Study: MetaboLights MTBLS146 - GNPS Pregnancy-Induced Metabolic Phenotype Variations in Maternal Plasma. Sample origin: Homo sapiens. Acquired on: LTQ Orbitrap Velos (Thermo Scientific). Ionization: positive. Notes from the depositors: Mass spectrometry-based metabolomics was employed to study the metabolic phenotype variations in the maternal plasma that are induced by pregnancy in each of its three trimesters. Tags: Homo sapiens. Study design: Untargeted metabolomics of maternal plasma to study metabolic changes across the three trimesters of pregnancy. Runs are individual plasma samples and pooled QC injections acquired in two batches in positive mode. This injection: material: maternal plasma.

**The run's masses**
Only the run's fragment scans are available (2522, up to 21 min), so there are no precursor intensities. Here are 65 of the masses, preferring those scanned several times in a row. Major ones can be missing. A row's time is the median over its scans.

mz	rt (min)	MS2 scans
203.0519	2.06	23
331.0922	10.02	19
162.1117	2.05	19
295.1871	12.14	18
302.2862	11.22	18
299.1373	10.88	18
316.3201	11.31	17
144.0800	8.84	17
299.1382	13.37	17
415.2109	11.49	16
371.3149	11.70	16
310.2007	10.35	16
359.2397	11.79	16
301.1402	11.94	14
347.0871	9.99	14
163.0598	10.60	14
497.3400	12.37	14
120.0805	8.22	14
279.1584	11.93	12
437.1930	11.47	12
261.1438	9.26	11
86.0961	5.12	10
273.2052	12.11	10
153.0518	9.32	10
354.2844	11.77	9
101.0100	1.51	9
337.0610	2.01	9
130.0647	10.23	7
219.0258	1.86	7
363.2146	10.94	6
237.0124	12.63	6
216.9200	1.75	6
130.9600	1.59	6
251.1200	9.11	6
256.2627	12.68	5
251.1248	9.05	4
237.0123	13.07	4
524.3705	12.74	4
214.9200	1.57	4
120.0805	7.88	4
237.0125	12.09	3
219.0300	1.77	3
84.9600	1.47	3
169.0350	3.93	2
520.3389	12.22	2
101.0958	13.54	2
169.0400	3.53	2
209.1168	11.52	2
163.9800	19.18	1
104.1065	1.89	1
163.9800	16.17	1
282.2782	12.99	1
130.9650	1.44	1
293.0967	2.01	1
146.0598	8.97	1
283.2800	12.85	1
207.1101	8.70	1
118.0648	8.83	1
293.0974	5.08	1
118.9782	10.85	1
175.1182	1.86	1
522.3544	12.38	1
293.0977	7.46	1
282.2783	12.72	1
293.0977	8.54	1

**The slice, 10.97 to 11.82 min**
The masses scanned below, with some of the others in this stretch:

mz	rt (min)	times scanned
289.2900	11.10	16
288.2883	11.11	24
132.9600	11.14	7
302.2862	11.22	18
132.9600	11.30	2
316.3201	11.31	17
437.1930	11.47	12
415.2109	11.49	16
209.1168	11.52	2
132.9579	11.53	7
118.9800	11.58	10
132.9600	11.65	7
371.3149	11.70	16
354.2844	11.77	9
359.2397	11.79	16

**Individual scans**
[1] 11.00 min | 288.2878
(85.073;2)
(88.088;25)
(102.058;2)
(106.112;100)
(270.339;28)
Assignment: Best ion formula, uncertain: C17H38NO2+. A better scan would help confirm this. Some main peaks are unassigned, so the spectrum may be mixed.

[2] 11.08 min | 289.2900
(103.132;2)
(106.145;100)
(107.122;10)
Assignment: Best ion formula, uncertain: C17H38NO2+. The selected precursor is its M+1 isotope peak.

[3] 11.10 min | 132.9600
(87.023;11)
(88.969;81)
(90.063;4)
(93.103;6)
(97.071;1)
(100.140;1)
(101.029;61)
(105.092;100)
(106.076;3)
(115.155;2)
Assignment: Reads as inorganic or metal-containing ion. A better scan would help confirm this.

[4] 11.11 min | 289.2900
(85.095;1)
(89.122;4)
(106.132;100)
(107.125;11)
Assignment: Best ion formula, uncertain: C17H38NO2+. The selected precursor is its M+1 isotope peak.

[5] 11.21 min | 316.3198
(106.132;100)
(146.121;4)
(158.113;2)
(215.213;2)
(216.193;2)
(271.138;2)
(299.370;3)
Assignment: Best ion formula, uncertain: C19H42NO2+. A better scan would help confirm this. Some main peaks are unassigned, so the spectrum may be mixed.

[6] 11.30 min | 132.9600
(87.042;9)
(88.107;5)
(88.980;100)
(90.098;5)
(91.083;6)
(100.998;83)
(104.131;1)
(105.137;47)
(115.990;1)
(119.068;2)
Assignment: Reads as inorganic or metal-containing ion. A better scan would help confirm this.

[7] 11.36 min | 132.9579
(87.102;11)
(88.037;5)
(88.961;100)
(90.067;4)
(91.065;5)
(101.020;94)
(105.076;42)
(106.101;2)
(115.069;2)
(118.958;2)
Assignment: Reads as inorganic or metal-containing ion. A better scan would help confirm this.

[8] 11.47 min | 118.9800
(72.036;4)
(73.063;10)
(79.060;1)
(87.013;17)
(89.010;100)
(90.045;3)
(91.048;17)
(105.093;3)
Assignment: Reads as inorganic or metal-containing ion. A better scan would help confirm this.

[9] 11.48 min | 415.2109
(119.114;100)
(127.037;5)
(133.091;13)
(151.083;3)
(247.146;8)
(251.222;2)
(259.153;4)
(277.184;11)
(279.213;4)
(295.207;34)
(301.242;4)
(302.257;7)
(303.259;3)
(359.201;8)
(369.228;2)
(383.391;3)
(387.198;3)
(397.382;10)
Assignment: Best ion formula, uncertain: C24H31O6+. A better scan would help confirm this. Some main peaks are unassigned, so the spectrum may be mixed.

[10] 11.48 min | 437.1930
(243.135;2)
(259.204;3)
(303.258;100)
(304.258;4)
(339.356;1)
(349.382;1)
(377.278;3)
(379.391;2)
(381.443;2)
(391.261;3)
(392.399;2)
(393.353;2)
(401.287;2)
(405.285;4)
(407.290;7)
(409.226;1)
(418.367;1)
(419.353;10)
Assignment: Best ion formula, uncertain: C24H30NaO6+. This ion alone may not settle the call. Some main peaks are unassigned, so the spectrum may be mixed.

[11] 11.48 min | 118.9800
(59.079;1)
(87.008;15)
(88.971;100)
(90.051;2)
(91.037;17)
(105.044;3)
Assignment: Reads as inorganic or metal-containing ion. A better scan would help confirm this.

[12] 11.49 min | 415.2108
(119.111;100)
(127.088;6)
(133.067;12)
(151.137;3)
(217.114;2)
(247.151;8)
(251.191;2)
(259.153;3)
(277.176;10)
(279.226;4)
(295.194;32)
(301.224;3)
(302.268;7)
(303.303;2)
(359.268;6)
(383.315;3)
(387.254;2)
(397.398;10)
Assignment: Best ion formula, uncertain: C24H31O6+. A better scan would help confirm this. Some main peaks are unassigned, so the spectrum may be mixed.

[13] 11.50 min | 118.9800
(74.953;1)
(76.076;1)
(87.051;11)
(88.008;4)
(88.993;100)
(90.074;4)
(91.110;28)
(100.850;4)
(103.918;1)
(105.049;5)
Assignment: Reads as inorganic or metal-containing ion. A better scan would help confirm this.

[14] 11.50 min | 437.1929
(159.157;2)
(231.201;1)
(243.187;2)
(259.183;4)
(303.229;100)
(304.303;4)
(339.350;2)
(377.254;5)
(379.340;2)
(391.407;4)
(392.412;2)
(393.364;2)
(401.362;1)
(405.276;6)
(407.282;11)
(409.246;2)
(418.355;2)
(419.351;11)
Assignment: Best ion formula, uncertain: C24H30NaO6+. This ion alone may not settle the call. Some main peaks are unassigned, so the spectrum may be mixed.

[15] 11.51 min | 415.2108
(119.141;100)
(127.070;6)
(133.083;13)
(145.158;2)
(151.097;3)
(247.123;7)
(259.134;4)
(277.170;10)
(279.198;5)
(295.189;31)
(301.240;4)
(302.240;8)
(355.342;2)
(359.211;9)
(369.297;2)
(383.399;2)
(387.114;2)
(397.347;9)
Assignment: Best ion formula, uncertain: C24H31O6+. A better scan would help confirm this. Some main peaks are unassigned, so the spectrum may be mixed.

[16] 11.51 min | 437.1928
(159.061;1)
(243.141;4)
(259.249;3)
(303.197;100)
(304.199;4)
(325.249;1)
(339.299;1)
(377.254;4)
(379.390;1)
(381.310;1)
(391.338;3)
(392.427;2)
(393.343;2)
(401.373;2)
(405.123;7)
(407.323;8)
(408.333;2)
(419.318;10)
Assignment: Best ion formula, uncertain: C24H30NaO6+. This ion alone may not settle the call.
Peak formulas, by exact mass:
  303.197 C19H27O3+ (loss of C5H3NaO3)

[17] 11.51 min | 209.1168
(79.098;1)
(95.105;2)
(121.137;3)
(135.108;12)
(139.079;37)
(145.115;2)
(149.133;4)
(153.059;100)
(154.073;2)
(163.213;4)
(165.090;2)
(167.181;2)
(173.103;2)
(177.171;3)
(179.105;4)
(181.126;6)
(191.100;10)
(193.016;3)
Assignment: Composition C12H17O3+; not identified further. A better scan would help confirm this. Some main peaks are unassigned, so the spectrum may be mixed.

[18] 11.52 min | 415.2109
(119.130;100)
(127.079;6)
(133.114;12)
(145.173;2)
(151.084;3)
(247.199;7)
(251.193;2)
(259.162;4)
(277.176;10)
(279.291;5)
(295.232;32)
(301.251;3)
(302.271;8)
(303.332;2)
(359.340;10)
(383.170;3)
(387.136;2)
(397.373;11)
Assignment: Best ion formula, uncertain: C24H31O6+. A better scan would help confirm this. Some main peaks are unassigned, so the spectrum may be mixed.

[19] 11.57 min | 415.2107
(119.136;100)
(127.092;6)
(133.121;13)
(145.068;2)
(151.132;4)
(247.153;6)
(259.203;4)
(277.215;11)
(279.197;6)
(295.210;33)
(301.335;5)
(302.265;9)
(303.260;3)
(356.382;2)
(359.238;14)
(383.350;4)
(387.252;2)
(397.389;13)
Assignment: Best ion formula, uncertain: C24H31O6+. A better scan would help confirm this. Some main peaks are unassigned, so the spectrum may be mixed.

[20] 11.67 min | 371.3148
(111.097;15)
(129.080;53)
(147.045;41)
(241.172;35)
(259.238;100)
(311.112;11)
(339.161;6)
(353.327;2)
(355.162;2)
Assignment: Best ion formula, uncertain: C22H43O4+. A better scan would help confirm this. Some main peaks are unassigned, so the spectrum may be mixed.

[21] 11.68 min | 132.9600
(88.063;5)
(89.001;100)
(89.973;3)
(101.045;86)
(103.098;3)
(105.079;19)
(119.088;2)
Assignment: Reads as inorganic or metal-containing ion. A better scan would help confirm this.

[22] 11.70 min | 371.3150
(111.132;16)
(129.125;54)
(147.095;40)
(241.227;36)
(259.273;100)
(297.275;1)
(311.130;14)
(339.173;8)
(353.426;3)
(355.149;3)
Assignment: Best ion formula, uncertain: C22H43O4+. A better scan would help confirm this. Some main peaks are unassigned, so the spectrum may be mixed.

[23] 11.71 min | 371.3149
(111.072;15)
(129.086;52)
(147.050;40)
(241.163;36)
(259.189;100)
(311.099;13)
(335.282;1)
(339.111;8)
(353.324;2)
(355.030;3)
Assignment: Best ion formula, uncertain: C22H43O4+. A better scan would help confirm this. Some main peaks are unassigned, so the spectrum may be mixed.

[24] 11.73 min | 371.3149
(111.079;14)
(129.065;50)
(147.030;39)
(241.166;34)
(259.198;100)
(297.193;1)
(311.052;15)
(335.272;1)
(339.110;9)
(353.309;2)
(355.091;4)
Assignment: Best ion formula, uncertain: C22H43O4+. A better scan would help confirm this. Some main peaks are unassigned, so the spectrum may be mixed.

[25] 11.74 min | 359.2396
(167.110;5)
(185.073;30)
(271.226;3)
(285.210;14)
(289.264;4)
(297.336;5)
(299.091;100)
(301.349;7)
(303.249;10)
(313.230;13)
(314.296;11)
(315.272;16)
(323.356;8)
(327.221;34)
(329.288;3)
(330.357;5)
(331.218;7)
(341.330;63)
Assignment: Reads as siloxane background ion. A better scan would help confirm this.

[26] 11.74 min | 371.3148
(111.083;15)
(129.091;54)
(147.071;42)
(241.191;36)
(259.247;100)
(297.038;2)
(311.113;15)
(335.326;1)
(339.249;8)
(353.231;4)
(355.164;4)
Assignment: Best ion formula, uncertain: C22H43O4+. A better scan would help confirm this. Some main peaks are unassigned, so the spectrum may be mixed.

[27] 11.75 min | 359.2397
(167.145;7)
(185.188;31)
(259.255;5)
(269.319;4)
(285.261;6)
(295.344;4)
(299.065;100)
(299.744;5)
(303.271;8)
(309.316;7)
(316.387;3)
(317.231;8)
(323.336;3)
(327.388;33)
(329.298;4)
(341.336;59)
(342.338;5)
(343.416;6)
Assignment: Reads as siloxane background ion. A better scan would help confirm this.

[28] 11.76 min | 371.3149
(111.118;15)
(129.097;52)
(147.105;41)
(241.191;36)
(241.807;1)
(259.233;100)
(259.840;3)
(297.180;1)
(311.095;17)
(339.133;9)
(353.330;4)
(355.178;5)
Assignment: Best ion formula, uncertain: C22H43O4+. A better scan would help confirm this. Some main peaks are unassigned, so the spectrum may be mixed.

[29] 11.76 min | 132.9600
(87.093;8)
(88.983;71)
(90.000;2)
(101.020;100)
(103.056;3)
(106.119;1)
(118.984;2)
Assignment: Reads as inorganic or metal-containing ion. A better scan would help confirm this.

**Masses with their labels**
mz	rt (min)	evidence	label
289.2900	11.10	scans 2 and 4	perhaps an isotope peak of C17H38NO2+
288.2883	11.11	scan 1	tentatively C17H38NO2+ (the spectrum may be mixed)
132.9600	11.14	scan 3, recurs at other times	probably an inorganic or metal-containing ion (perhaps background, or a peak's tail)
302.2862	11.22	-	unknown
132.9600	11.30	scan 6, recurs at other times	probably an inorganic or metal-containing ion (perhaps background, or a peak's tail)
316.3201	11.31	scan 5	tentatively C19H42NO2+ (the spectrum may be mixed)
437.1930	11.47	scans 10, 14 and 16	tentatively C24H30NaO6+ (the spectrum may be mixed)
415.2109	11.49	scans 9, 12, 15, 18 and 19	tentatively C24H31O6+ (the spectrum may be mixed)
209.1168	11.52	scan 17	probably C12H17O3+ (the spectrum may be mixed)
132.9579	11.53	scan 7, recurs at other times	probably an inorganic or metal-containing ion (perhaps background, or a peak's tail)
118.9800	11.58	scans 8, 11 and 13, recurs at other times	probably an inorganic or metal-containing ion (perhaps background, or a peak's tail)
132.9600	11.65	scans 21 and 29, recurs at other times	probably an inorganic or metal-containing ion (perhaps background, or a peak's tail)
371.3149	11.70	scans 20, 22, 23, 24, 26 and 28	tentatively C22H43O4+ (the spectrum may be mixed)
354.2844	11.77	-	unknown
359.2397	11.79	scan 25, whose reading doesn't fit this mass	unknown